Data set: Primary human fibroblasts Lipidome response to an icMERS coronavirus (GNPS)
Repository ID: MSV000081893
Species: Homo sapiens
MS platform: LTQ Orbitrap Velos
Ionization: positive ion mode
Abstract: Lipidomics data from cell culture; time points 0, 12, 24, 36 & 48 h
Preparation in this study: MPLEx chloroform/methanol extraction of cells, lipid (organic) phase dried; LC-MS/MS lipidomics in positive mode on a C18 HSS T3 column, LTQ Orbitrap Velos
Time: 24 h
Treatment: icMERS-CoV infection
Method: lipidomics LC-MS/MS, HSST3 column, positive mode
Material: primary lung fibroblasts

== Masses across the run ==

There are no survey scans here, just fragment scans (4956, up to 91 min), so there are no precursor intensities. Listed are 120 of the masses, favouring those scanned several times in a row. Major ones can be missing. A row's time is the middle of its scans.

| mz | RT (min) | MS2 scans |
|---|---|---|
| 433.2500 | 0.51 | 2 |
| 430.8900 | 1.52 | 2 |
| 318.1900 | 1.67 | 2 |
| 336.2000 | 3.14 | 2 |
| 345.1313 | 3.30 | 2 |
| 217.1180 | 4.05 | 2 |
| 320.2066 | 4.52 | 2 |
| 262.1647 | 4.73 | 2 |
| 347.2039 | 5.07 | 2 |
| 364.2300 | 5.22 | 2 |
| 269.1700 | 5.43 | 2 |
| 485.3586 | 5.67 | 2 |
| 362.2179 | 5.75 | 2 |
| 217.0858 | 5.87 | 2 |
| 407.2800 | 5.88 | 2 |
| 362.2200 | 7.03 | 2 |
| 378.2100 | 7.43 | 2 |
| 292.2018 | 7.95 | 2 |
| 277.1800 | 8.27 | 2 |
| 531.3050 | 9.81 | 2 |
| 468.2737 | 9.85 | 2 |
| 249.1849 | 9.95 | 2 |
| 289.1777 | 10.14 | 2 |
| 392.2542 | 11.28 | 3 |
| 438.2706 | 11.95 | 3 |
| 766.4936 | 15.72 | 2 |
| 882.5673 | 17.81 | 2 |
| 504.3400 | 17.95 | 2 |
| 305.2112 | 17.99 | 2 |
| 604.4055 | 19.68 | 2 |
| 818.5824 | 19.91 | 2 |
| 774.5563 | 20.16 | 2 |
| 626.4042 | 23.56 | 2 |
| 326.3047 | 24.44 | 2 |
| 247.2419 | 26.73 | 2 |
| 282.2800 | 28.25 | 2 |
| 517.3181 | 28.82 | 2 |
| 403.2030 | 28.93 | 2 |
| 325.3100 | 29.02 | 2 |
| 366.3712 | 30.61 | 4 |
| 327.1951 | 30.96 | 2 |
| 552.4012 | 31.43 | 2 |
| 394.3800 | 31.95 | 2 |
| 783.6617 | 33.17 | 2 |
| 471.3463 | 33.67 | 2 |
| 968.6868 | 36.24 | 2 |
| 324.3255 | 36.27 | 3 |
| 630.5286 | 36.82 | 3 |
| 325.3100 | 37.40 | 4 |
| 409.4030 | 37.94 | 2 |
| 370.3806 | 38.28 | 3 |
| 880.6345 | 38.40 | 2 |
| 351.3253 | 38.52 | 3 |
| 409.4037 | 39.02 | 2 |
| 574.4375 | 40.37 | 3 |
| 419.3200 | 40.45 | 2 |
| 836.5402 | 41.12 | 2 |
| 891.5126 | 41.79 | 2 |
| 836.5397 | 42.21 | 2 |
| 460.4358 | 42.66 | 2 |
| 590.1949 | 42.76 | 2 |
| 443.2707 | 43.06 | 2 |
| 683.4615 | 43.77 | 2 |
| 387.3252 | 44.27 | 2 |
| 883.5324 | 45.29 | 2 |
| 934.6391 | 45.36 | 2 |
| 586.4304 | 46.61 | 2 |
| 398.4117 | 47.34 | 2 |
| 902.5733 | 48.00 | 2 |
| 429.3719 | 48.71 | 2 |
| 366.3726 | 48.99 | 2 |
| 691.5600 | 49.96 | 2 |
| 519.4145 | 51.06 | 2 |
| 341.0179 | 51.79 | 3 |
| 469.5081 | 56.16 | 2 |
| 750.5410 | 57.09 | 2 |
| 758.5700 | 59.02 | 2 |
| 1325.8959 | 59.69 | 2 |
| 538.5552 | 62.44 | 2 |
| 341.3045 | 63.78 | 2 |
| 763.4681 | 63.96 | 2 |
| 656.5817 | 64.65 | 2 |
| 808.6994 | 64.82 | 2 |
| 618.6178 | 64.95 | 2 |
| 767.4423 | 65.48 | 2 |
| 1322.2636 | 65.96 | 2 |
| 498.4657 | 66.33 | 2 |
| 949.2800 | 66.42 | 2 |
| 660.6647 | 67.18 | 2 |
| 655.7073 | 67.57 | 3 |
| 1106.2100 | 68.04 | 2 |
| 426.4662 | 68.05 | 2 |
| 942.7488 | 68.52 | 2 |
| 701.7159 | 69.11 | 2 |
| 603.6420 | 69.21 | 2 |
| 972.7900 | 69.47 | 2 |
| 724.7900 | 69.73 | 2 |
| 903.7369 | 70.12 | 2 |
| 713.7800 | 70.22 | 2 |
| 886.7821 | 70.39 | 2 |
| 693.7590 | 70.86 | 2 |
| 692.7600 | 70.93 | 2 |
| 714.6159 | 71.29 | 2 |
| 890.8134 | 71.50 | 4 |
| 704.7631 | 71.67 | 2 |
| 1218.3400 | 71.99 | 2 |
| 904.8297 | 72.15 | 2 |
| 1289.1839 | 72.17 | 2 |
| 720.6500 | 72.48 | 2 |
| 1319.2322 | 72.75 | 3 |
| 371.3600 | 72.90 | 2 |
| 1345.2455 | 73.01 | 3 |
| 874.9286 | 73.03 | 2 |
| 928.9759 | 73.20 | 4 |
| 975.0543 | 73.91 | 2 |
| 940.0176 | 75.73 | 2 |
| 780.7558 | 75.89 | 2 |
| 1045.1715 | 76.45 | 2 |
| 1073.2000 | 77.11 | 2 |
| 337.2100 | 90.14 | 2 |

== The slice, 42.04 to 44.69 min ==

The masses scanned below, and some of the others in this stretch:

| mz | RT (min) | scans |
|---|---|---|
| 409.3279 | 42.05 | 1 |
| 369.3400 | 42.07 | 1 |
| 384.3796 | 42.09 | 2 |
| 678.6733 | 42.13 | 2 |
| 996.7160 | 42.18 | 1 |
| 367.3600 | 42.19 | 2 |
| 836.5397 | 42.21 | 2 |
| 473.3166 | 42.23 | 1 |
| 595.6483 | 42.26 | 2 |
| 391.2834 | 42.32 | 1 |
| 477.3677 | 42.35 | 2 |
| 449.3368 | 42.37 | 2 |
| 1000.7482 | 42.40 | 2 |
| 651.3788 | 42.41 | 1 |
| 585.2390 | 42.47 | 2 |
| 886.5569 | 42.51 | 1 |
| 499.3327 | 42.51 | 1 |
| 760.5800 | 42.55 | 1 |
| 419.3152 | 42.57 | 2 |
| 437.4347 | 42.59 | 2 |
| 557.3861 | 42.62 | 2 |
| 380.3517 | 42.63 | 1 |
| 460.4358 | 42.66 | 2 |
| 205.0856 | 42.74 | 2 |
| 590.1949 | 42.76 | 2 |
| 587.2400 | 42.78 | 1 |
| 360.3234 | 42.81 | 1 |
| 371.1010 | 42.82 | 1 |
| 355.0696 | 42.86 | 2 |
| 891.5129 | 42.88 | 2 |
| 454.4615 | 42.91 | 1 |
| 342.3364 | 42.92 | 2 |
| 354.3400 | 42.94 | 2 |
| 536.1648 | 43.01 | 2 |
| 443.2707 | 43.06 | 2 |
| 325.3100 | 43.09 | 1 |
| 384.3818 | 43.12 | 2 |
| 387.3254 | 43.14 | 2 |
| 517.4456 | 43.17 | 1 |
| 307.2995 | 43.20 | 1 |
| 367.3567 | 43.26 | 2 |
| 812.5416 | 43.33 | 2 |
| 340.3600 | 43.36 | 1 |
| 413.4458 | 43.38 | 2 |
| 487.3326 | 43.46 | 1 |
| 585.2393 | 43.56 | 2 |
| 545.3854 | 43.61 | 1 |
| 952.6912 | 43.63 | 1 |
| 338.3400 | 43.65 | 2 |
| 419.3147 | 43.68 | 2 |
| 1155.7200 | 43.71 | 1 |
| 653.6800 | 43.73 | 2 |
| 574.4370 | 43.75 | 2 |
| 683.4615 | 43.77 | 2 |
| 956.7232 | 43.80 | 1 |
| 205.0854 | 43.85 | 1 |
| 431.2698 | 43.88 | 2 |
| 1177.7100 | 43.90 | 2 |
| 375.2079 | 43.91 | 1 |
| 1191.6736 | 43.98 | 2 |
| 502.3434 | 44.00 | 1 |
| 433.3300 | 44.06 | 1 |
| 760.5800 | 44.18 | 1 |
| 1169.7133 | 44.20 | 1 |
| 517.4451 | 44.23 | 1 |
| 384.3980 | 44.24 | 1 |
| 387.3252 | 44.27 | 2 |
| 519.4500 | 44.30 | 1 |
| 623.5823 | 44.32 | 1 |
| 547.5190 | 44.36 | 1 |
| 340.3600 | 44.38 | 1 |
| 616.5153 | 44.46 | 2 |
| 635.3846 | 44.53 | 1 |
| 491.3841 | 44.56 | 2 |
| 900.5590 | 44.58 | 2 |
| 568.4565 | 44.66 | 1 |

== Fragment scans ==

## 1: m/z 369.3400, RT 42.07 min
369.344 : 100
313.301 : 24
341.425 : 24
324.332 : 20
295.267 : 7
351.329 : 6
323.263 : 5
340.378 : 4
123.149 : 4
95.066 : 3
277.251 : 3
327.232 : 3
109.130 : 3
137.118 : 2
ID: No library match. No confident formula. Mass differences fit H2O to 351.329.

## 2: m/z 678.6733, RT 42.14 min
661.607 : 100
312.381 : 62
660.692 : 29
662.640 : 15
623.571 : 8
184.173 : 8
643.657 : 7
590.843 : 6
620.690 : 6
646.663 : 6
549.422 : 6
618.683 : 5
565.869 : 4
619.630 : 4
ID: Ion formula probably C44H88NO3+. This scan alone may not settle the call. Some main peaks are unassigned, so the spectrum may be mixed.

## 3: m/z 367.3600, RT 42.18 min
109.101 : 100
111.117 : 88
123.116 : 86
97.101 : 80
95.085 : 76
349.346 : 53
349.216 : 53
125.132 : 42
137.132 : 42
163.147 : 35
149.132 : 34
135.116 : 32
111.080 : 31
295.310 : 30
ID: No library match. No confident formula. Fragments with one fitting formula: 163.147 C12H19+, 149.132 C11H17+, 137.132 C10H17+, 135.116 C10H15+, 125.132 C9H17+, 123.116 C9H15+, 111.117 C8H15+, 109.101 C8H13+, 97.101 C7H13+, 95.085 C7H11+.

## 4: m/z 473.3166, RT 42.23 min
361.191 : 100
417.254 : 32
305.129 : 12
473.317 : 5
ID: C29H46O3P+; most likely C29H45O3P as [M+H]+. No structure assigned. Likely class: Benzene and substituted derivatives.
Annotated peaks: 473.317: C29H46O3P+ precursor; 417.254: C25H38O3P+ (loss of C4H8); 361.191: C21H30O3P+; 305.129: C17H22O3P+

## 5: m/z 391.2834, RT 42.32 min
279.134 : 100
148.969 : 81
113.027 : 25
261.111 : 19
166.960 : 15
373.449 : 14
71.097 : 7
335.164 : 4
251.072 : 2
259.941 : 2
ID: Ion formula probably C24H39O4+. This scan alone may not settle the call. Some main peaks are unassigned, so the spectrum may be mixed.

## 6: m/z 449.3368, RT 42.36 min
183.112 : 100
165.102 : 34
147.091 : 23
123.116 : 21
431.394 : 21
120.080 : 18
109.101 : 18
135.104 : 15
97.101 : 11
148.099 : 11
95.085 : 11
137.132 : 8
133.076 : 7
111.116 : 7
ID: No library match. Tentative formulas, best first: C26H45N2O4+ 0.49. Fragments with one fitting formula: 147.091 C9H11N2+, 137.132 C10H17+, 133.076 C8H9N2+, 123.116 C9H15+, 120.080 C8H10N+, 111.116 C8H15+, 109.101 C8H13+, 97.101 C7H13+, 95.085 C7H11+. Possible markers: 120.080 (phenylalanine immonium).

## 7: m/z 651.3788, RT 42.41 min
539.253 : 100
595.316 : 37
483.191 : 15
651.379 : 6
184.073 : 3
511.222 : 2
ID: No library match. Tentative formulas, best first: C39H56O6P+ 0.30. Mass differences fit C4H8 to 595.316.

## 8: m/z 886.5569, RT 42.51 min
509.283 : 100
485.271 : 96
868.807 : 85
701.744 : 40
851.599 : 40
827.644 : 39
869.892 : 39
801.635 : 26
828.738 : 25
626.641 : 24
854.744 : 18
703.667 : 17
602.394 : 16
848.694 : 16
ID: Ion formula probably C50H81NO10P+. This ion alone may not settle the call.

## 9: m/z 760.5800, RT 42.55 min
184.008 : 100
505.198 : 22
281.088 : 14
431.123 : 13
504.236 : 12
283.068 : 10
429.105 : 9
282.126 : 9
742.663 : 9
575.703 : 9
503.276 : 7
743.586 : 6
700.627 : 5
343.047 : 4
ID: Ion formula probably C42H83NO8P+. This scan alone may not settle the call.

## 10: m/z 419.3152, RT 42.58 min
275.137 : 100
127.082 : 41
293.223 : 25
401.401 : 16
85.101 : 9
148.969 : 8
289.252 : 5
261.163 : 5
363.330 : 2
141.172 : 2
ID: Composition C26H43O4+; not identified further. This scan alone may not settle the call. Some main peaks are unassigned, so the spectrum may be mixed.

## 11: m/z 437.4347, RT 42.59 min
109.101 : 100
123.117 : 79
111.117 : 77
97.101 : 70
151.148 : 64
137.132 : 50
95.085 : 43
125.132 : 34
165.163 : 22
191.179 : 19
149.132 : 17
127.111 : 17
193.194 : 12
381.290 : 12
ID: C29H57O2+; most likely C29H56O2 as [M+H]+. No structure assigned.
Annotated peaks: 193.194: C14H25+; 191.179: C14H23+; 165.163: C12H21+; 151.148: C11H19+; 149.132: C11H17+; 137.132: C10H17+; 127.111: C8H15O+; 125.132: C9H17+; 123.117: C9H15+; 111.117: C8H15+; 109.101: C8H13+; 97.101: C7H13+; 95.085: C7H11+

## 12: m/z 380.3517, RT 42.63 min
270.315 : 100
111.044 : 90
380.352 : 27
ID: C24H46NO2+; most likely C24H45NO2 as [M+H]+. No structure assigned.
Chance of each structure for C24H45NO2 [M+H]+: 23% CCCCCCCCCCCCCCCCCCNCc1ccc(CO)o1 (in silico); 77% none of these
Annotated peaks: 380.352: C24H46NO2+ precursor; 270.315: C18H40N+; 111.044: C6H7O2+

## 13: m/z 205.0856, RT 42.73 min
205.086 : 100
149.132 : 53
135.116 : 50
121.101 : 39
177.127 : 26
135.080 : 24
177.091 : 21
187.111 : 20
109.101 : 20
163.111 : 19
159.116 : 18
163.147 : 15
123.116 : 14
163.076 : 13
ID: Composition C12H13O3+; not identified further.

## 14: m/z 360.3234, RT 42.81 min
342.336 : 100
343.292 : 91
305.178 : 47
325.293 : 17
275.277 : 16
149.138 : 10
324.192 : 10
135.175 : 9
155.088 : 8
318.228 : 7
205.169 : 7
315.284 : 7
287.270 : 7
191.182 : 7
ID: Composition C22H43NNaO+; not identified further. This ion alone may not settle the call.

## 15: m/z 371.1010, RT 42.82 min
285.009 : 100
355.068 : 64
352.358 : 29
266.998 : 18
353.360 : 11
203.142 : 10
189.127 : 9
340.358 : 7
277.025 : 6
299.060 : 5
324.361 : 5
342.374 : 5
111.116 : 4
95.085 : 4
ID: Reads as siloxane background ion.

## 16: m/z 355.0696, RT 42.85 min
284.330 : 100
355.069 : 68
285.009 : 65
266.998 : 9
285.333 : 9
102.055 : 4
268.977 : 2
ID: Reads as siloxane background ion.

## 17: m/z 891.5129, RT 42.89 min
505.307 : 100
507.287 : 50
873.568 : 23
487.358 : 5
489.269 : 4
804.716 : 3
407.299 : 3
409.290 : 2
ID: C50H77NaO10P+; most likely C50H77O10P as [M+Na]+. No structure assigned. Likely class: Glycerophospholipids. This scan alone may not settle the call.

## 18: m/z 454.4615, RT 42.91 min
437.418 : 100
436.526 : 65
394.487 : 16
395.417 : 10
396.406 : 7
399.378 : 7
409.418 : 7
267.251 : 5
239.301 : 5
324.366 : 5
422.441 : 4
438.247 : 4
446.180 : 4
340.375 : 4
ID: Ion formula probably C29H60NO2+. This scan alone may not settle the call. Some main peaks are unassigned, so the spectrum may be mixed.

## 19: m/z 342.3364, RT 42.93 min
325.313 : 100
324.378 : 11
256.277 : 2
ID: Ion formula probably C21H44NO2+. This scan alone may not settle the call.

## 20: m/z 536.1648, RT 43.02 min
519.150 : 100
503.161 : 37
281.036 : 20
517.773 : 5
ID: Reads as siloxane background ion. This scan alone may not settle the call.

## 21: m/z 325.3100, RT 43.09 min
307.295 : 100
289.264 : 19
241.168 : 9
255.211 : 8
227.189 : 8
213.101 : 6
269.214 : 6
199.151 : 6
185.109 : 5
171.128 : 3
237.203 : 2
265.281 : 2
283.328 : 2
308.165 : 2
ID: Composition C21H41O2+; not identified further. This scan alone may not settle the call.

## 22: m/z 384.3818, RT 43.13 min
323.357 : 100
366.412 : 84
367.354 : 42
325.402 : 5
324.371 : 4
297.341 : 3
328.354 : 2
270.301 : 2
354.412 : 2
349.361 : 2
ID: Ion formula probably C24H50NO2+.

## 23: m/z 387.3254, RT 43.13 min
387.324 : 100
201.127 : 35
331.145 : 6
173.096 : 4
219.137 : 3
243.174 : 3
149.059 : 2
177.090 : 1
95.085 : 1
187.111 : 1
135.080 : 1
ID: Ion formula probably C26H43O2+.
Annotated peaks: 387.324: C26H43O2+ precursor; 243.174: C17H23O+; 219.137: C14H19O2+; 201.127: C14H17O+; 173.096: C12H13O+; 149.059: C9H9O2+

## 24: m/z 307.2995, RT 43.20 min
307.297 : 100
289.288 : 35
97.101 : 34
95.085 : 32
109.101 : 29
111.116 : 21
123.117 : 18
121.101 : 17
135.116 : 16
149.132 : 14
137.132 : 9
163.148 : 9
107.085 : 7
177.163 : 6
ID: Composition C21H39O+; not identified further.
Annotated peaks: 307.297: C21H39O+ precursor; 289.288: C21H37+ (loss of H2O); 177.163: C13H21+; 163.148: C12H19+; 149.132: C11H17+; 137.132: C10H17+; 135.116: C10H15+; 123.117: C9H15+; 121.101: C9H13+; 111.116: C8H15+; 109.101: C8H13+; 107.085: C8H11+; 97.101: C7H13+; 95.085: C7H11+

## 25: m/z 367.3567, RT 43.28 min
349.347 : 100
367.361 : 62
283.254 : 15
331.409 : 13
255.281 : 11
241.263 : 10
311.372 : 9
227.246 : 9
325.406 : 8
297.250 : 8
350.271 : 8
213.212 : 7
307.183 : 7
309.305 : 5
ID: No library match. Tentative formulas, best first: C24H47O2+ 0.57. Top candidate: [M+H]+ of C24H46O2. Mass differences fit H2O to 349.347.

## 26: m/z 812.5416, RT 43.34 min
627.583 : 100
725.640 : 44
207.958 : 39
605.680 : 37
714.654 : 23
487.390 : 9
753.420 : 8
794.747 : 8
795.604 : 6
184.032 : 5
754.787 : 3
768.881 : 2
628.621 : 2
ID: Ion formula probably C44H79NO10P+.

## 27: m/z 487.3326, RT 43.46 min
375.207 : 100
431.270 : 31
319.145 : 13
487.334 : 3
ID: C30H48O3P+; most likely C30H47O3P as [M+H]+. No structure assigned. Likely class: Benzene and substituted derivatives.
Chance of each structure for C30H47O3P [M+H]+: 8% CCP(=O)(Oc1ccc(C(C)(C)C)cc1C(C)(C)C)Oc1ccc(C(C)(C)C)cc1C(C)(C)C (in silico); 6% bis(2,4-ditert-butyl-6-methylphenyl) hydrogen phosphite, Cc1cc(C(C)(C)C)cc(C(C)(C)C)c1OP(O)Oc1c(C)cc(C(C)(C)C)cc1C(C)(C)C; 4% bis(2,4-ditert-butylphenyl) ethyl phosphite, CCOP(Oc1ccc(C(C)(C)C)cc1C(C)(C)C)Oc1ccc(C(C)(C)C)cc1C(C)(C)C; 4% bis(2,6-ditert-butyl-4-methylphenyl) hydrogen phosphite, Cc1cc(C(C)(C)C)c(OP(O)Oc2c(C(C)(C)C)cc(C)cc2C(C)(C)C)c(C(C)(C)C)c1; 78% none of these
Annotated peaks: 487.334: C30H48O3P+ precursor; 431.270: C26H40O3P+ (loss of C4H8); 375.207: C22H32O3P+; 319.145: C18H24O3P+

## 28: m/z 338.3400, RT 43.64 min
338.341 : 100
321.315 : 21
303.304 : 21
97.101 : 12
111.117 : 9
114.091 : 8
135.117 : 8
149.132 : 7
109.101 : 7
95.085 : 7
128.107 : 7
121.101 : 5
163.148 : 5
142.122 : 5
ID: A weak lead: FA 22:1 amide, C22H43NO, [M+H]+.
Annotated peaks: 338.341: C22H44NO+ precursor; 321.315: C22H41O+ (loss of NH3); 303.304: C22H39+ (loss of H2O + NH3); 163.148: C12H19+; 149.132: C11H17+; 142.122: C8H16NO+; 135.117: C10H15+; 128.107: C7H14NO+; 121.101: C9H13+; 114.091: C6H12NO+; 111.117: C8H15+; 109.101: C8H13+; 97.101: C7H13+; 95.085: C7H11+

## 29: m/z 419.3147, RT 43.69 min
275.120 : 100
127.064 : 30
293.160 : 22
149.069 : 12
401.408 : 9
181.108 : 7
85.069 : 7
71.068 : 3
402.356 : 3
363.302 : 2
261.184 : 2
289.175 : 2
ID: Composition C26H43O4+; not identified further. This scan alone may not settle the call. Some main peaks are unassigned, so the spectrum may be mixed.

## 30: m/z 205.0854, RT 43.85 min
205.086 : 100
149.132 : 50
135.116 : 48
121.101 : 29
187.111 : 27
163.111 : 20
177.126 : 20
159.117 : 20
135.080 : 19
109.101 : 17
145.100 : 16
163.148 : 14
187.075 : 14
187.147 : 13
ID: Composition C12H13O3+; not identified further. This scan alone may not settle the call.

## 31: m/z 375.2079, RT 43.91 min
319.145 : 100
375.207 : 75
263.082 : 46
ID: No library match. Tentative formulas, best first: C22H32O3P+ 0.20; C23H32ClO2+ 0.12; C24H27N2O2+ 0.08. Mass differences fit C4H8 to 319.145.

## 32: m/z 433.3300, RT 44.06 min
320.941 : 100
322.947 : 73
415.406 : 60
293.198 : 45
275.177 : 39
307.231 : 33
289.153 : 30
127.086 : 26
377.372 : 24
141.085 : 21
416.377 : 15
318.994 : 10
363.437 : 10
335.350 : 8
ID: Ion formula probably C27H45O4+. This scan alone may not settle the call. Some main peaks are unassigned, so the spectrum may be mixed.

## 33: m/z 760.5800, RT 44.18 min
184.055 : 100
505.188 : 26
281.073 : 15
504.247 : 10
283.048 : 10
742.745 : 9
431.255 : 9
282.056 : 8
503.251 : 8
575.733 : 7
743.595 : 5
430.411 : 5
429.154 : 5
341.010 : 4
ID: Ion formula probably C42H83NO8P+. This scan alone may not settle the call. Some main peaks are unassigned, so the spectrum may be mixed.

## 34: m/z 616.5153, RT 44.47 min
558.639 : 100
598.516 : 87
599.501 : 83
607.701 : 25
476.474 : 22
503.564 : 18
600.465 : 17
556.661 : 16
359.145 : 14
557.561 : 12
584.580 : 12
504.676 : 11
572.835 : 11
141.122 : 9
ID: Reads as inorganic or metal-containing ion.

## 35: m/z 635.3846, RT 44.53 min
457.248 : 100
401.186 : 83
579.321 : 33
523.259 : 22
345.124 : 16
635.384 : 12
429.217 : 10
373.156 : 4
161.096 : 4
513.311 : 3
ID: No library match. Tentative formulas, best first: C39H56O5P+ 0.21. Mass differences fit C4H8 to 579.321.

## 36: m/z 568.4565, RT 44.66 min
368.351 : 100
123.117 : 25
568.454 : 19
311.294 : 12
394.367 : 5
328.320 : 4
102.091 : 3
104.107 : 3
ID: C33H62NO6+; most likely C33H61NO6 as [M+H]+. No structure assigned.
Chance of each structure for C33H61NO6 [M+H]+: 21% CCCCCCCCCCCCCCCCCC(=O)OCCN1C(C)(C)CC(OC(=O)CCC(=O)O)CC1(C)C (in silico); 79% none of these
Annotated peaks: 568.454: C33H62NO6+ precursor; 394.367: C25H48NO2+; 368.351: C23H46NO2+; 311.294: C20H39O2+; 123.117: C9H15+

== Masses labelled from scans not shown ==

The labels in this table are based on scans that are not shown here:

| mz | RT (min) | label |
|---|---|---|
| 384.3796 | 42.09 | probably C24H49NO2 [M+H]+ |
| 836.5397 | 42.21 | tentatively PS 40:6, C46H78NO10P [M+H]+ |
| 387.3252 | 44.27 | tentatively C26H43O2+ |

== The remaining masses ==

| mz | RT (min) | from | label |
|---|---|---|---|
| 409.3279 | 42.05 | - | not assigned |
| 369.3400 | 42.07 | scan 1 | not assigned |
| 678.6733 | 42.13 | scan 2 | tentatively C44H88NO3+ (the spectrum may be mixed) |
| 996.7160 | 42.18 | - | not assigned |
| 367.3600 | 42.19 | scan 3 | not assigned |
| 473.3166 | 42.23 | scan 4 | probably C29H45O3P [M+H]+ |
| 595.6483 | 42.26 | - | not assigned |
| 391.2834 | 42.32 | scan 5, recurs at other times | tentatively C24H39O4+ (the spectrum may be mixed) (perhaps background, or a peak's tail) |
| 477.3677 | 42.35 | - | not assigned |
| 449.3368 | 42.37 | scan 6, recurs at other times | not assigned (perhaps background, or a peak's tail) |
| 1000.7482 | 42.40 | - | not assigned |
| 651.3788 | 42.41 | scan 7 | not assigned |
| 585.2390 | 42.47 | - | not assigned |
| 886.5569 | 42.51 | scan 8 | tentatively C50H81NO10P+ |
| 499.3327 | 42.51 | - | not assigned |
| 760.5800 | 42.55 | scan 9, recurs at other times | tentatively C42H83NO8P+ (perhaps background, or a peak's tail) |
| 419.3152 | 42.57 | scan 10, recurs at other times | probably C26H43O4+ (the spectrum may be mixed) (perhaps background, or a peak's tail) |
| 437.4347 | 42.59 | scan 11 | probably C29H56O2 [M+H]+ |
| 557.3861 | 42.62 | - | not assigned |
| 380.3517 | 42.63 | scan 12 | probably C24H45NO2 [M+H]+ |
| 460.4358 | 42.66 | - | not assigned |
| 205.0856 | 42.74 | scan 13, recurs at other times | probably C12H13O3+ (perhaps background, or a peak's tail) |
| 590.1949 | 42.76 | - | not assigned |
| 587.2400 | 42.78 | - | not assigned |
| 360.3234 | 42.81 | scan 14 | probably C22H43NNaO+ |
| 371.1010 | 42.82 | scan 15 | probably a siloxane background ion |
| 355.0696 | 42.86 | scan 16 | probably a siloxane background ion |
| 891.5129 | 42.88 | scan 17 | probably C50H77O10P [M+Na]+ |
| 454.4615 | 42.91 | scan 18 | tentatively C29H60NO2+ (the spectrum may be mixed) |
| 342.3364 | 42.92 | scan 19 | tentatively C21H44NO2+ |
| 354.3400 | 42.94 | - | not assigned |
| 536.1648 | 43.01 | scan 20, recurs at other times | probably a siloxane background ion (perhaps background, or a peak's tail) |
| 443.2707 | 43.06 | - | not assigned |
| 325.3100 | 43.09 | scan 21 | probably C21H41O2+ |
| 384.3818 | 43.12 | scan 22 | tentatively C24H50NO2+ |
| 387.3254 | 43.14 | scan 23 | tentatively C26H43O2+ |
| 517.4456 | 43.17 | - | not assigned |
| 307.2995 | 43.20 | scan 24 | C21H39O+ |
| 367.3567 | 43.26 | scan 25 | not assigned |
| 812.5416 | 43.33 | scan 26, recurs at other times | tentatively C44H79NO10P+ (perhaps background, or a peak's tail) |
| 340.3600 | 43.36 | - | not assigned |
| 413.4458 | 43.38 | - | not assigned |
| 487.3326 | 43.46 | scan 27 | probably C30H47O3P [M+H]+ |
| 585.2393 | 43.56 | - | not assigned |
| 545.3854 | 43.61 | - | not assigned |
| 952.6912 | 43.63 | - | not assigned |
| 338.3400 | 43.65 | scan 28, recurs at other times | tentatively FA 22:1 amide, C22H43NO [M+H]+, usually a lab contaminant (perhaps background, or a peak's tail) |
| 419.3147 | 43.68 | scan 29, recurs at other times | probably C26H43O4+ (the spectrum may be mixed) (perhaps background, or a peak's tail) |
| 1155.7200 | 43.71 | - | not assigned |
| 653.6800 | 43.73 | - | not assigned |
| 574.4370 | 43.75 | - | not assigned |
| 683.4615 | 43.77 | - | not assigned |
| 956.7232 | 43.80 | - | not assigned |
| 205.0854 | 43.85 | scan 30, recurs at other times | probably C12H13O3+ (perhaps background, or a peak's tail) |
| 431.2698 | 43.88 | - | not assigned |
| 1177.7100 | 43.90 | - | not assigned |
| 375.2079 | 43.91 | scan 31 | not assigned |
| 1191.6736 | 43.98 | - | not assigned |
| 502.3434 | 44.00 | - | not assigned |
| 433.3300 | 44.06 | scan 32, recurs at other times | tentatively C27H45O4+ (the spectrum may be mixed) (perhaps background, or a peak's tail) |
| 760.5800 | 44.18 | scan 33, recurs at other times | tentatively C42H83NO8P+ (the spectrum may be mixed) (perhaps background, or a peak's tail) |
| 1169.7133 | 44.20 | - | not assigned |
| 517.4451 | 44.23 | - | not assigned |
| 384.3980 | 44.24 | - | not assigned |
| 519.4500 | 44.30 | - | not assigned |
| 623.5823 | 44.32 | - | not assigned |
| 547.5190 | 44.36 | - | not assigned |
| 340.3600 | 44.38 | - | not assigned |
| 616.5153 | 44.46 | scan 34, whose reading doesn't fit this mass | not assigned |
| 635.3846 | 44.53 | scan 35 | not assigned |
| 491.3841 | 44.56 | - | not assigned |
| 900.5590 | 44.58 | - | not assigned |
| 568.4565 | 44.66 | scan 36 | probably C33H61NO6 [M+H]+ |